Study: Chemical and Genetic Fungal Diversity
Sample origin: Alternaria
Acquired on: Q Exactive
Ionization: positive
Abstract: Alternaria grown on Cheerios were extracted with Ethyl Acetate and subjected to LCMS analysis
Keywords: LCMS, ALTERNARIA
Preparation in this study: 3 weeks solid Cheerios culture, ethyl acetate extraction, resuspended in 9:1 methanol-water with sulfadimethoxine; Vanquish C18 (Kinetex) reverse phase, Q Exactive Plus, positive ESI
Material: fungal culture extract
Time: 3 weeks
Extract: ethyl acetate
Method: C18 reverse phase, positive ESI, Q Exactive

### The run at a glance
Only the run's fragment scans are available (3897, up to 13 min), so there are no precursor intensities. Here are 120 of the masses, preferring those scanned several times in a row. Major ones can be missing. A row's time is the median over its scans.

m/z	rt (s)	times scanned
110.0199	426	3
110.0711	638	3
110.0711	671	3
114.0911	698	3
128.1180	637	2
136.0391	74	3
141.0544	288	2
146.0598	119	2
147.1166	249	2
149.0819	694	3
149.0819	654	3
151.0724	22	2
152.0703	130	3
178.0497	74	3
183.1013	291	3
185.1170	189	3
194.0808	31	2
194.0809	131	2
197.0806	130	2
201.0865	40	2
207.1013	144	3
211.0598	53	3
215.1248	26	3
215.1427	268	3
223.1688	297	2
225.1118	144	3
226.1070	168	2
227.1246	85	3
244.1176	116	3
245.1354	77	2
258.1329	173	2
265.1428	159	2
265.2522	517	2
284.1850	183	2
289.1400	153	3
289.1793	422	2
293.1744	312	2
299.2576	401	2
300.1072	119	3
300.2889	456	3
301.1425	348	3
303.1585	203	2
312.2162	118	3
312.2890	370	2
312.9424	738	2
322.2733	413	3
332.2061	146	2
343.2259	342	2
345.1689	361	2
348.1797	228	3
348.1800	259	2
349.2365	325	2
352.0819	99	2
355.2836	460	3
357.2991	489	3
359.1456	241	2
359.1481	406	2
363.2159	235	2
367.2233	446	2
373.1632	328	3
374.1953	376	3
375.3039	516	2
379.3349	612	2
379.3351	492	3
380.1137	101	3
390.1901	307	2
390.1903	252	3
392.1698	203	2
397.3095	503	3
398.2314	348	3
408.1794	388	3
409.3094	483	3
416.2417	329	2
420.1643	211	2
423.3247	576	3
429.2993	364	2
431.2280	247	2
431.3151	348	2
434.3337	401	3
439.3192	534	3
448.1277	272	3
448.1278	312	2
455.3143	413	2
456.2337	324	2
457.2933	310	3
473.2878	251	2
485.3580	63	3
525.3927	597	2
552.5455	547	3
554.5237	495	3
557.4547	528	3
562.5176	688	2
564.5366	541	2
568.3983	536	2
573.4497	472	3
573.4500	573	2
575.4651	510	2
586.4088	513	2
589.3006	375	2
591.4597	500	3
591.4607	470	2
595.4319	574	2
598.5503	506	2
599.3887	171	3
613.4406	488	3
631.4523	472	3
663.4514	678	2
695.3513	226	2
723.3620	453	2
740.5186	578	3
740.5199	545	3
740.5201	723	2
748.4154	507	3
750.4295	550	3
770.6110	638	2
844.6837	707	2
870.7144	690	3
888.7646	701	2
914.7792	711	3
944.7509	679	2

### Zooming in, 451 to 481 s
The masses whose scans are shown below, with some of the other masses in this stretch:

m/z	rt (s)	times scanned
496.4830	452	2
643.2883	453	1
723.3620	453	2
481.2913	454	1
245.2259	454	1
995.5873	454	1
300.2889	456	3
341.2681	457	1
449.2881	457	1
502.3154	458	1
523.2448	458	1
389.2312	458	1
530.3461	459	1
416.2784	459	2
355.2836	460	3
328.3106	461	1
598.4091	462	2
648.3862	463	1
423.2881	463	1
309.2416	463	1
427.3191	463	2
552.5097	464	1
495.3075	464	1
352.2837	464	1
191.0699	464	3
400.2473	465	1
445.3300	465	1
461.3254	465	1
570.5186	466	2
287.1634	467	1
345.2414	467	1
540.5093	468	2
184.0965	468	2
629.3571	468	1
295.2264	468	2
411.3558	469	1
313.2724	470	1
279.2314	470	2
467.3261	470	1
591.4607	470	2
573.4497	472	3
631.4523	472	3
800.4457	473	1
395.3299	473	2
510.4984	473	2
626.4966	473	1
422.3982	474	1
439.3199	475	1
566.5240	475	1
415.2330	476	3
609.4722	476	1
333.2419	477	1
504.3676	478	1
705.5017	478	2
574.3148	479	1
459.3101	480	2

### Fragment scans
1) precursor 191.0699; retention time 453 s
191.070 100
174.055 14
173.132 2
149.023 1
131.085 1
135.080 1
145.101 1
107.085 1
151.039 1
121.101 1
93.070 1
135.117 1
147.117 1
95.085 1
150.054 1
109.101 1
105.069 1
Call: The ion is C11H11O3+. Possibly formed in the source.

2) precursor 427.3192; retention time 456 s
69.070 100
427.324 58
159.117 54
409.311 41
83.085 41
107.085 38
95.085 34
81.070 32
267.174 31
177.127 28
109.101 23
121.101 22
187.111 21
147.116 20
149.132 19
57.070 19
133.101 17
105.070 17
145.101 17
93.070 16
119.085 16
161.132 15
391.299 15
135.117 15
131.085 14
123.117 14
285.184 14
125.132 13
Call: Precursor loses 2 H2O to 391.299. Low-mass fragments fit 161.132 C12H17+, 159.117 C12H15+, 149.132 C11H17+, 145.101 C11H13+, 135.117 C10H15+, 131.085 C10H11+, 125.132 C9H17+, 123.117 C9H15+, 119.085 C9H11+, 109.101 C8H13+, 107.085 C8H11+, 105.070 C8H9+, 95.085 C7H11+, 93.070 C7H9+, 83.085 C6H11+, 81.070 C6H9+, 69.070 C5H9+, 57.070 C4H9+. Formula: undetermined. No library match.

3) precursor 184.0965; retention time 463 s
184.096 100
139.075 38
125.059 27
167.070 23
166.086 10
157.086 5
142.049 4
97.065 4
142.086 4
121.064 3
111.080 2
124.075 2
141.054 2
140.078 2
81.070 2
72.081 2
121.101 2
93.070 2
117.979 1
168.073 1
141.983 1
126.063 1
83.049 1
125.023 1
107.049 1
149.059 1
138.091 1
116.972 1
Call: Likely formula C9H13NO3 ([M+H]+, ion C9H14NO3+).
Chance of each structure for C9H13NO3 [M+H]+:
- 3-Aipta, CC(=O)C1=C(O)C(C(C)C)NC1=O: 0.15
- something else: 0.85
Assigned peaks:
- m/z 72.081 C4H10N+
- m/z 81.070 C6H9+
- m/z 97.065 C6H9O+ (loss of C3H5NO2)
- m/z 111.080 C7H11O+ (loss of C2H3NO2)
- m/z 121.064 C8H9O+ (loss of CH5NO2)
- m/z 124.075 C7H10NO+ (loss of C2H4O2)
- m/z 125.059 C7H9O2+ (loss of C2H5NO)
- m/z 139.075 C8H11O2+ (loss of CH3NO)
- m/z 141.054 C7H9O3+ (loss of C2H5N)
- m/z 142.049 C6H8NO3+ (loss of C3H6)
- m/z 142.086 C7H12NO2+ (loss of C2H2O)
- m/z 157.086 C8H13O3+ (loss of HCN)
- m/z 166.086 C9H12NO2+ (loss of H2O)
- m/z 167.070 C9H11O3+ (loss of NH3)
- m/z 184.096 C9H14NO3+ (precursor)

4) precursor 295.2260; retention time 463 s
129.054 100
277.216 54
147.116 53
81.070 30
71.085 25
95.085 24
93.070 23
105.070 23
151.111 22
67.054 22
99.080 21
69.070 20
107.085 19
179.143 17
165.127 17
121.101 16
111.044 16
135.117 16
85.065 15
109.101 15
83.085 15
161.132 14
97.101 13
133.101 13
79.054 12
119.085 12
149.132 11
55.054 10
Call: The ion is C18H31O3+.
Assigned peaks:
- m/z 55.054 C4H7+
- m/z 67.054 C5H7+
- m/z 69.070 C5H9+
- m/z 71.085 C5H11+
- m/z 79.054 C6H7+
- m/z 81.070 C6H9+
- m/z 83.085 C6H11+
- m/z 85.065 C5H9O+
- m/z 93.070 C7H9+
- m/z 95.085 C7H11+
- m/z 97.101 C7H13+
- m/z 99.080 C6H11O+
- m/z 105.070 C8H9+
- m/z 107.085 C8H11+
- m/z 109.101 C8H13+
- m/z 111.044 C6H7O2+
- m/z 119.085 C9H11+
- m/z 129.054 C6H9O3+
- m/z 135.117 C10H15+
- m/z 149.132 C11H17+
- m/z 151.111 C10H15O+
- m/z 161.132 C12H17+
- m/z 165.127 C11H17O+
- m/z 179.143 C12H19O+
- m/z 277.216 C18H29O2+ (loss of H2O)

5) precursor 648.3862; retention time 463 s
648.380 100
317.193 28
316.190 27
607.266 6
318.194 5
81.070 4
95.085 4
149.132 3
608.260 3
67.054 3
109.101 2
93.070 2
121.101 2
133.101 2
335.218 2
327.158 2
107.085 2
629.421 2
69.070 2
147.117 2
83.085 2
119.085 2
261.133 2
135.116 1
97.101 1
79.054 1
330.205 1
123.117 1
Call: Low-mass fragments fit 149.132 C11H17+, 135.116 C10H15+, 119.085 C9H11+, 109.101 C8H13+, 107.085 C8H11+, 97.101 C7H13+, 95.085 C7H11+, 93.070 C7H9+, 83.085 C6H11+, 81.070 C6H9+, 69.070 C5H9+, 67.054 C5H7+. Formula: undetermined. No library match.

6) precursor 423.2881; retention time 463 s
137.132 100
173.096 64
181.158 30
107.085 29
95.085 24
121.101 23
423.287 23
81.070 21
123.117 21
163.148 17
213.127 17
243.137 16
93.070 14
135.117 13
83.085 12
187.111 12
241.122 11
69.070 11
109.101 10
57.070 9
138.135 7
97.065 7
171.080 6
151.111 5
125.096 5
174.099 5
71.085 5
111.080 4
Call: Ion formula probably C28H39O3+.
Assigned peaks:
- m/z 57.070 C4H9+
- m/z 69.070 C5H9+
- m/z 71.085 C5H11+
- m/z 81.070 C6H9+
- m/z 83.085 C6H11+
- m/z 93.070 C7H9+
- m/z 95.085 C7H11+
- m/z 97.065 C6H9O+
- m/z 107.085 C8H11+
- m/z 109.101 C8H13+
- m/z 111.080 C7H11O+
- m/z 123.117 C9H15+
- m/z 125.096 C8H13O+
- m/z 135.117 C10H15+
- m/z 137.132 C10H17+
- m/z 151.111 C10H15O+
- m/z 163.148 C12H19+
- m/z 171.080 C12H11O+
- m/z 173.096 C12H13O+
- m/z 181.158 C12H21O+
- m/z 187.111 C13H15O+
- m/z 213.127 C15H17O+
- m/z 241.122 C16H17O2+
- m/z 243.137 C16H19O2+
- m/z 423.287 C28H39O3+ (precursor)

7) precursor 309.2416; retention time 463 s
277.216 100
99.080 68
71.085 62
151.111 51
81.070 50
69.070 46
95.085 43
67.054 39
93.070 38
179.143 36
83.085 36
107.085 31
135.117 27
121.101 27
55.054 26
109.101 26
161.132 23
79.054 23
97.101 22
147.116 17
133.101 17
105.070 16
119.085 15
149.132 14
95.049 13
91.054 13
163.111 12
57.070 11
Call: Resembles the [M+H]+ spectrum of FA 18:3;O (m/z 295.2268); the precursor differs by +CH2. (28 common, 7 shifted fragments) That gives C19H32O3 ([M+H]+). Most simply one more CH2 (methylated form or homolog), position undetermined. The link is tentative.
Assigned peaks:
- m/z 55.054 C4H7+
- m/z 57.070 C4H9+
- m/z 67.054 C5H7+
- m/z 69.070 C5H9+
- m/z 71.085 C5H11+
- m/z 79.054 C6H7+
- m/z 81.070 C6H9+
- m/z 83.085 C6H11+
- m/z 91.054 C7H7+
- m/z 93.070 C7H9+
- m/z 95.049 C6H7O+
- m/z 95.085 C7H11+
- m/z 97.101 C7H13+
- m/z 99.080 C6H11O+
- m/z 105.070 C8H9+
- m/z 107.085 C8H11+
- m/z 109.101 C8H13+
- m/z 119.085 C9H11+
- m/z 135.117 C10H15+
- m/z 149.132 C11H17+
- m/z 151.111 C10H15O+
- m/z 161.132 C12H17+
- m/z 163.111 C11H15O+
- m/z 179.143 C12H19O+
- m/z 277.216 C18H29O2+ (loss of CH4O)

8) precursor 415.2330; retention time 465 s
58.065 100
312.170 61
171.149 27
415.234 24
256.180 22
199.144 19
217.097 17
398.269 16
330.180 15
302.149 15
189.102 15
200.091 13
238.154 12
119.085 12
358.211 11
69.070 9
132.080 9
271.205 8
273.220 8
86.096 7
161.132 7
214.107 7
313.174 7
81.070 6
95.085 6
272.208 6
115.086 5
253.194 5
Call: Formula C22H30N4O4, ion [M+H]+. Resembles Tentoxin (CC(C)CC1NC(=O)C(C)N(C)C(=O)CNC(=O)C(=Cc2ccccc2)N(C)C1=O) but not peak for peak; possibly an isomer. (Organic acids and derivatives / Carboxylic acids and derivatives).
Assigned peaks:
- m/z 58.065 C3H8N+
- m/z 69.070 C5H9+
- m/z 86.096 C5H12N+
- m/z 115.086 C5H11N2O+
- m/z 132.080 C9H10N+
- m/z 171.149 C9H19N2O+
- m/z 189.102 C11H13N2O+
- m/z 199.144 C10H19N2O2+
- m/z 217.097 C12H13N2O2+
- m/z 238.154 C12H20N3O2+
- m/z 256.180 C16H22N3+
- m/z 302.149 C16H20N3O3+
- m/z 312.170 C18H22N3O2+
- m/z 330.180 C18H24N3O3+ (loss of C4H7NO)
- m/z 358.211 C20H28N3O3+ (loss of C2H3NO)
- m/z 415.234 C22H31N4O4+ (precursor)

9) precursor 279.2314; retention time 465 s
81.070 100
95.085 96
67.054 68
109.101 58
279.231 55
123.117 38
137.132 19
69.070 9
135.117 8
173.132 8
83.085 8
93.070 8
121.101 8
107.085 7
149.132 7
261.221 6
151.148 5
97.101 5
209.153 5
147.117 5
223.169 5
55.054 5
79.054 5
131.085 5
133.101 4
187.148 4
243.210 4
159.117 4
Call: The ion is C18H31O2+. Likely class: Fatty Acyls.
Assigned peaks:
- m/z 55.054 C4H7+
- m/z 67.054 C5H7+
- m/z 69.070 C5H9+
- m/z 79.054 C6H7+
- m/z 81.070 C6H9+
- m/z 83.085 C6H11+
- m/z 93.070 C7H9+
- m/z 95.085 C7H11+
- m/z 97.101 C7H13+
- m/z 107.085 C8H11+
- m/z 109.101 C8H13+
- m/z 123.117 C9H15+
- m/z 131.085 C10H11+
- m/z 135.117 C10H15+
- m/z 137.132 C10H17+
- m/z 149.132 C11H17+
- m/z 151.148 C11H19+
- m/z 209.153 C13H21O2+ (loss of C5H10)
- m/z 223.169 C14H23O2+ (loss of C4H8)
- m/z 261.221 C18H29O+ (loss of H2O)
- m/z 279.231 C18H31O2+ (precursor)

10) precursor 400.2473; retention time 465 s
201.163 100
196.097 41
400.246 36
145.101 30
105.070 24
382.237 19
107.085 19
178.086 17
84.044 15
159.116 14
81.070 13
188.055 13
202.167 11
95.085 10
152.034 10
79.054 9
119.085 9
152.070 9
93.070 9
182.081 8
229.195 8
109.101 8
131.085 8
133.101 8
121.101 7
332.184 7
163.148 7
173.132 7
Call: [M+H]+ of Altersetin (C24H33NO4); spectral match. CC=CC=CC1C=CC2CC(C)CCC2C1(C)C(O)=C1C(=O)C(C(C)O)N=C1O Could also be CC=CC=CC1C=CC2CC(C)CCC2C1(C)C(=O)c1c(O)[nH]c(C(C)O)c1O. (Pyrrolines).
Assigned peaks:
- m/z 79.054 C6H7+
- m/z 81.070 C6H9+
- m/z 84.044 C4H6NO+
- m/z 93.070 C7H9+
- m/z 95.085 C7H11+
- m/z 105.070 C8H9+
- m/z 107.085 C8H11+
- m/z 109.101 C8H13+
- m/z 119.085 C9H11+
- m/z 131.085 C10H11+
- m/z 145.101 C11H13+
- m/z 152.034 C7H6NO3+
- m/z 152.070 C8H10NO2+
- m/z 159.116 C12H15+
- m/z 163.148 C12H19+
- m/z 173.132 C13H17+
- m/z 178.086 C10H12NO2+
- m/z 182.081 C9H12NO3+
- m/z 196.097 C10H14NO3+
- m/z 201.163 C15H21+
- m/z 332.184 C19H26NO4+ (loss of C5H8)
- m/z 382.237 C24H32NO3+ (loss of H2O)
- m/z 400.246 C24H34NO4+ (precursor)

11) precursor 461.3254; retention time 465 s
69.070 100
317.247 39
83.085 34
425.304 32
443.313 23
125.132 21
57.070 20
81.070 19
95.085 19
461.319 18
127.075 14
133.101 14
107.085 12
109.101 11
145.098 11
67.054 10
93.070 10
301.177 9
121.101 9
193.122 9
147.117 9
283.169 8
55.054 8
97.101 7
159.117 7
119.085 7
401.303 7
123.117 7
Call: The ion is C28H45O5+.
Assigned peaks:
- m/z 55.054 C4H7+
- m/z 57.070 C4H9+
- m/z 67.054 C5H7+
- m/z 69.070 C5H9+
- m/z 81.070 C6H9+
- m/z 83.085 C6H11+
- m/z 93.070 C7H9+
- m/z 95.085 C7H11+
- m/z 97.101 C7H13+
- m/z 107.085 C8H11+
- m/z 109.101 C8H13+
- m/z 119.085 C9H11+
- m/z 123.117 C9H15+
- m/z 125.132 C9H17+
- m/z 127.075 C7H11O2+
- m/z 159.117 C12H15+
- m/z 193.122 C12H17O2+
- m/z 317.247 C21H33O2+
- m/z 401.303 C26H41O3+ (loss of C2H4O2)
- m/z 425.304 C28H41O3+ (loss of 2 H2O)

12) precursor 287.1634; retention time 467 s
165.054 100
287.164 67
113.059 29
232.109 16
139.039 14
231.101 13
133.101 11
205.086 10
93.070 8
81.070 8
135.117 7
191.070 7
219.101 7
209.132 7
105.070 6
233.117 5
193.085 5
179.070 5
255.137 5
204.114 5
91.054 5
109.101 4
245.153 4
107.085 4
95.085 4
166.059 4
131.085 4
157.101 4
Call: The ion is C18H23O3+.
Assigned peaks:
- m/z 81.070 C6H9+
- m/z 91.054 C7H7+
- m/z 93.070 C7H9+
- m/z 105.070 C8H9+
- m/z 109.101 C8H13+
- m/z 113.059 C6H9O2+
- m/z 135.117 C10H15+
- m/z 139.039 C7H7O3+
- m/z 165.054 C9H9O3+
- m/z 179.070 C10H11O3+
- m/z 191.070 C11H11O3+ (loss of C7H12)
- m/z 193.085 C11H13O3+ (loss of C7H10)
- m/z 205.086 C12H13O3+ (loss of C6H10)
- m/z 209.132 C16H17+ (loss of C2H6O3)
- m/z 219.101 C13H15O3+ (loss of C5H8)
- m/z 231.101 C14H15O3+ (loss of C4H8)
- m/z 232.109 C14H16O3+•
- m/z 233.117 C14H17O3+ (loss of C4H6)
- m/z 255.137 C17H19O2+ (loss of CH4O)
- m/z 287.164 C18H23O3+ (precursor)

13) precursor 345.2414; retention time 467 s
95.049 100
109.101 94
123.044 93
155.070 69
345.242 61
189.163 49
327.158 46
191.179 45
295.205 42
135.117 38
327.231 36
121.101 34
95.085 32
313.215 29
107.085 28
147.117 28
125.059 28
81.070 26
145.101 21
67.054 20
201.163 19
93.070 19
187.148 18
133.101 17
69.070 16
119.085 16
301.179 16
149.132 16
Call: The ion is C22H33O3+. Likely class: Prenol lipids.
Assigned peaks:
- m/z 67.054 C5H7+
- m/z 69.070 C5H9+
- m/z 81.070 C6H9+
- m/z 93.070 C7H9+
- m/z 95.049 C6H7O+
- m/z 95.085 C7H11+
- m/z 107.085 C8H11+
- m/z 109.101 C8H13+
- m/z 119.085 C9H11+
- m/z 123.044 C7H7O2+
- m/z 125.059 C7H9O2+
- m/z 135.117 C10H15+
- m/z 145.101 C11H13+
- m/z 149.132 C11H17+
- m/z 155.070 C8H11O3+
- m/z 187.148 C14H19+
- m/z 189.163 C14H21+
- m/z 191.179 C14H23+
- m/z 201.163 C15H21+
- m/z 295.205 C21H27O+
- m/z 301.179 C19H25O3+ (loss of C3H8)
- m/z 313.215 C21H29O2+ (loss of CH4O)
- m/z 327.231 C22H31O2+ (loss of H2O)
- m/z 345.242 C22H33O3+ (precursor)

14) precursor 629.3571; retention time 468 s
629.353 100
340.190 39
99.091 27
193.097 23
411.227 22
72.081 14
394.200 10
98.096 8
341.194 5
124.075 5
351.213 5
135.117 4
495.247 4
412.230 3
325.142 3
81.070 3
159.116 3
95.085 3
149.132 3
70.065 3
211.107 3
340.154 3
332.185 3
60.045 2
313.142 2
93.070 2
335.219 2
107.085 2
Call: Low-mass fragments fit 159.116 C12H15+, 149.132 C11H17+, 135.117 C10H15+, 124.075 C7H10NO+, 107.085 C8H11+, 99.091 C5H11N2+, 98.096 C6H12N+, 95.085 C7H11+, 93.070 C7H9+, 81.070 C6H9+, 72.081 C4H10N+, 70.065 C4H8N+, 60.045 C2H6NO+. Formula: undetermined. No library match.

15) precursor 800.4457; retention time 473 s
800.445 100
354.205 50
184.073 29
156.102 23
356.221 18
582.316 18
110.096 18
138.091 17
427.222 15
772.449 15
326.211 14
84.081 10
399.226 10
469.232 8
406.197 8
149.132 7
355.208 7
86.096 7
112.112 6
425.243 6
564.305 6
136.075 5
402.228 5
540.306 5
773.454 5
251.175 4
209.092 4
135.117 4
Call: A weak lead: PS 36:7, C42H68NO10P, [M+Na]+.
Assigned peaks:
- m/z 84.081 C5H10N+
- m/z 86.096 C5H12N+
- m/z 110.096 C7H12N+
- m/z 112.112 C7H14N+
- m/z 135.117 C10H15+
- m/z 136.075 C8H10NO+
- m/z 138.091 C8H12NO+
- m/z 149.132 C11H17+
- m/z 156.102 C8H14NO2+
- m/z 326.211 C21H28NO2+
- m/z 354.205 C22H28NO3+
- m/z 356.221 C22H30NO3+
- m/z 399.226 C19H37NaO5P+
- m/z 402.228 C23H32NO5+
- m/z 406.197 C16H34NNaO7P+
- m/z 425.243 C21H39NaO5P+
- m/z 427.222 C20H37NaO6P+
- m/z 469.232 C22H39NaO7P+
- m/z 564.305 C28H48NNaO7P+
- m/z 582.316 C28H50NNaO8P+
- m/z 772.449 C41H68NNaO9P+ (loss of CO)
- m/z 800.445 C42H68NNaO10P+ (precursor)

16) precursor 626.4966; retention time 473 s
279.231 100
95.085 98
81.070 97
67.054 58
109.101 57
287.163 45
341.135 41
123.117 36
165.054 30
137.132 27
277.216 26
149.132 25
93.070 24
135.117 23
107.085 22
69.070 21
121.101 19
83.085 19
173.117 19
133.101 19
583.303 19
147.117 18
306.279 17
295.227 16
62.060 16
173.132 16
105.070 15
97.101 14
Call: Likely formula C36H64O7 ([M+NH4]+, ion C36H68NO7+). Likely class: Fatty Acyls.
Assigned peaks:
- m/z 67.054 C5H7+
- m/z 69.070 C5H9+
- m/z 81.070 C6H9+
- m/z 83.085 C6H11+
- m/z 93.070 C7H9+
- m/z 95.085 C7H11+
- m/z 97.101 C7H13+
- m/z 105.070 C8H9+
- m/z 107.085 C8H11+
- m/z 109.101 C8H13+
- m/z 123.117 C9H15+
- m/z 135.117 C10H15+
- m/z 137.132 C10H17+
- m/z 149.132 C11H17+
- m/z 165.054 C9H9O3+
- m/z 173.117 C9H17O3+
- m/z 173.132 C13H17+
- m/z 277.216 C18H29O2+
- m/z 279.231 C18H31O2+
- m/z 287.163 C18H23O3+
- m/z 306.279 C20H36NO+

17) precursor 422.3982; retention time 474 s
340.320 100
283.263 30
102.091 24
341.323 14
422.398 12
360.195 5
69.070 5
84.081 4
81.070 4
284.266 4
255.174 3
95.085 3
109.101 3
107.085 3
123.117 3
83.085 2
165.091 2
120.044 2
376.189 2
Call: The ion is C27H52NO2+.
Assigned peaks:
- m/z 69.070 C5H9+
- m/z 81.070 C6H9+
- m/z 84.081 C5H10N+
- m/z 102.091 C5H12NO+
- m/z 283.263 C18H35O2+
- m/z 340.320 C21H42NO2+ (loss of C6H10)
- m/z 422.398 C27H52NO2+ (precursor)

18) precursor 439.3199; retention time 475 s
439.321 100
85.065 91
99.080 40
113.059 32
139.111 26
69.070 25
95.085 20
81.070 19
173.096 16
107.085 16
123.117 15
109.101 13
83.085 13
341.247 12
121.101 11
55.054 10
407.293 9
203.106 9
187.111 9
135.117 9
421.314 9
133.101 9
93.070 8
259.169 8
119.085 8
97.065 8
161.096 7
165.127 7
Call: The ion is C29H43O3+.
Assigned peaks:
- m/z 55.054 C4H7+
- m/z 69.070 C5H9+
- m/z 81.070 C6H9+
- m/z 83.085 C6H11+
- m/z 85.065 C5H9O+
- m/z 93.070 C7H9+
- m/z 95.085 C7H11+
- m/z 97.065 C6H9O+
- m/z 99.080 C6H11O+
- m/z 107.085 C8H11+
- m/z 109.101 C8H13+
- m/z 113.059 C6H9O2+
- m/z 119.085 C9H11+
- m/z 123.117 C9H15+
- m/z 135.117 C10H15+
- m/z 139.111 C9H15O+
- m/z 161.096 C11H13O+
- m/z 165.127 C11H17O+
- m/z 173.096 C12H13O+
- m/z 187.111 C13H15O+
- m/z 203.106 C13H15O2+
- m/z 259.169 C17H23O2+
- m/z 341.247 C23H33O2+ (loss of C6H10O)
- m/z 407.293 C28H39O2+ (loss of CH4O)
- m/z 439.321 C29H43O3+ (precursor)

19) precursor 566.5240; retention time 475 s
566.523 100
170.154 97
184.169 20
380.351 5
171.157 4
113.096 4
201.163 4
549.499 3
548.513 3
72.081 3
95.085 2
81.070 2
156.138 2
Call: Likely formula C34H67N3O3 ([M+H]+, ion C34H68N3O3+). Likely class: Fatty Acyls.
Assigned peaks:
- m/z 113.096 C7H13O+
- m/z 170.154 C10H20NO+
- m/z 184.169 C11H22NO+
- m/z 201.163 C15H21+
- m/z 380.351 C24H46NO2+
- m/z 566.523 C34H68N3O3+ (precursor)

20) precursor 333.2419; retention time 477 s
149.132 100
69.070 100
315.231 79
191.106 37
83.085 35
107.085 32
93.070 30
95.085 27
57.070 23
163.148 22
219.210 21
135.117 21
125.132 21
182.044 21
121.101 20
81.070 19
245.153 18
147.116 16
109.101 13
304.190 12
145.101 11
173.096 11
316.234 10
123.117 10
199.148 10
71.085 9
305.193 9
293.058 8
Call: Likely formula C21H32O3 ([M+H]+, ion C21H33O3+). Likely class: Prenol lipids.
Chance of each structure for C21H32O3 [M+H]+:
- Demethylincisterol A3, CC(C)C(C)C=CC(C)C1CCC2C3=CC(=O)OC3(O)CCC21C: 0.33
- Camphosterol A, CC(C=CC(C)C1CCC2C3=CC(=O)OC3CCC21C)C(C)CO: 0.12
- Fusariumin C, CCC(C)C(C)C=CC(C)C1CCC2=C(C(=O)O)C(=O)CCC21C: 0.05
- Fusosteride A, CC(C)C(C)C=CC(C)C1CCC2=C(CC(=O)O)C(=O)CCC21C: 0.05
- something else: 0.45
Assigned peaks:
- m/z 57.070 C4H9+
- m/z 69.070 C5H9+
- m/z 71.085 C5H11+
- m/z 81.070 C6H9+
- m/z 83.085 C6H11+
- m/z 93.070 C7H9+
- m/z 95.085 C7H11+
- m/z 107.085 C8H11+
- m/z 109.101 C8H13+
- m/z 123.117 C9H15+
- m/z 125.132 C9H17+
- m/z 135.117 C10H15+
- m/z 145.101 C11H13+
- m/z 149.132 C11H17+
- m/z 163.148 C12H19+
- m/z 173.096 C12H13O+
- m/z 191.106 C12H15O2+
- m/z 199.148 C15H19+
- m/z 219.210 C16H27+
- m/z 245.153 C16H21O2+ (loss of C5H12O)
- m/z 315.231 C21H31O2+ (loss of H2O)

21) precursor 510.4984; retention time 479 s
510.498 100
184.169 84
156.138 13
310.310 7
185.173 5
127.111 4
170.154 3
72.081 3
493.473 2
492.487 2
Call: Likely formula C31H63N3O2 ([M+H]+, ion C31H64N3O2+). Likely class: Fatty Acyls.
Chance of each structure for C31H63N3O2 [M+H]+:
- CCCCCCCCCCCCCCCC(=O)NCCCCNCCCNC(=O)CCCCCCC (in silico): 0.20
- something else: 0.80
Assigned peaks:
- m/z 127.111 C8H15O+
- m/z 156.138 C9H18NO+
- m/z 184.169 C11H22NO+
- m/z 310.310 C20H40NO+
- m/z 510.498 C31H64N3O2+ (precursor)

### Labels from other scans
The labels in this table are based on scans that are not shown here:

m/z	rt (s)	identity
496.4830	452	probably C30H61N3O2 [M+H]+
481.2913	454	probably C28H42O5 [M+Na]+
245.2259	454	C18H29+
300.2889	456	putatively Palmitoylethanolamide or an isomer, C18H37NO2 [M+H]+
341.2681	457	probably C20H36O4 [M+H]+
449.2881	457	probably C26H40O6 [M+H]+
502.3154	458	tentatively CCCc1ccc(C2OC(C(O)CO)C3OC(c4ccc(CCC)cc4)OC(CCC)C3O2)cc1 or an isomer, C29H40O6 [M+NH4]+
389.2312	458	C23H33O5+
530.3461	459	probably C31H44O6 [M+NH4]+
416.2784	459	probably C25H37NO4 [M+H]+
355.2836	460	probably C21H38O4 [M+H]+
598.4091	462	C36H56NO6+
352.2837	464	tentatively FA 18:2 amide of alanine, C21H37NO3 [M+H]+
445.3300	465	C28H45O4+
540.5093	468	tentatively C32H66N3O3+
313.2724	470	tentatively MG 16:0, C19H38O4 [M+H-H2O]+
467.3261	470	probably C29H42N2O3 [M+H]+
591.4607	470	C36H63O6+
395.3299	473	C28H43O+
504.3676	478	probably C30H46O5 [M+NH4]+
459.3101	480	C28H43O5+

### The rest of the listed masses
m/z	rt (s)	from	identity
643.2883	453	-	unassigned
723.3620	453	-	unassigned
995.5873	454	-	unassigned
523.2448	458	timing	probably [M+K]+ of the molecule that gives 502.3154 (C29H40O6)
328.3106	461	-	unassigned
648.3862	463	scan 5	unassigned
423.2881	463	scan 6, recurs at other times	tentatively C28H39O3+ (perhaps background, or a peak's tail)
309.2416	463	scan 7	probably C19H32O3 [M+H]+
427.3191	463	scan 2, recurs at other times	unassigned (perhaps background, or a peak's tail)
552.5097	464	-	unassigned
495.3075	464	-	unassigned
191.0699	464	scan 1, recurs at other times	probably C11H11O3+ (perhaps background, or a peak's tail)
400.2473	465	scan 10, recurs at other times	putatively Altersetin or an isomer, C24H33NO4 [M+H]+ (perhaps background, or a peak's tail)
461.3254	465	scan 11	C28H45O5+
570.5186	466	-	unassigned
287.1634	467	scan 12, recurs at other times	C18H23O3+ (perhaps background, or a peak's tail)
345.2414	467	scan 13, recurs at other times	C22H33O3+ (perhaps background, or a peak's tail)
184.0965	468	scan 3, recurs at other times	probably C9H13NO3 [M+H]+ (perhaps background, or a peak's tail)
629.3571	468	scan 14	unassigned
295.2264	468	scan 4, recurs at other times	C18H31O3+ (perhaps background, or a peak's tail)
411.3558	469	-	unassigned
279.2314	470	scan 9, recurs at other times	C18H31O2+ (perhaps background, or a peak's tail)
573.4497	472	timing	probably [M+H-2H2O]+ of the molecule that gives 626.4966 (C36H64O7)
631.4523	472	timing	probably [M+Na]+ of the molecule that gives 626.4966 (C36H64O7)
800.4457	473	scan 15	tentatively PS 36:7, C42H68NO10P [M+Na]+
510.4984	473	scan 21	probably C31H63N3O2 [M+H]+
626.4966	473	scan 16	probably C36H64O7 [M+NH4]+
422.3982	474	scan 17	C27H52NO2+
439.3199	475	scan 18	C29H43O3+
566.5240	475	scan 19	probably C34H67N3O3 [M+H]+
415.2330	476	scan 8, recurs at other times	tentatively Tentoxin or an isomer, C22H30N4O4 [M+H]+ (perhaps background, or a peak's tail)
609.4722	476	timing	probably [M+H]+ of the molecule that gives 626.4966 (C36H64O7)
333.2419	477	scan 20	probably C21H32O3 [M+H]+
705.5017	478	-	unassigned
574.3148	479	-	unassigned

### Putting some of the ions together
- At 458 s, 2 masses probably come from one molecule, tentatively CCCc1ccc(C2OC(C(O)CO)C3OC(c4ccc(CCC)cc4)OC(CCC)C3O2)cc1 or an isomer (C29H40O6): 502.3154 [M+NH4]+ and 523.2448 [M+K]+.
- At 473 s, 4 masses probably come from one molecule, C36H64O7: 626.4966 [M+NH4]+, 609.4722 [M+H]+, 631.4523 [M+Na]+ and 573.4497 [M+H-2H2O]+.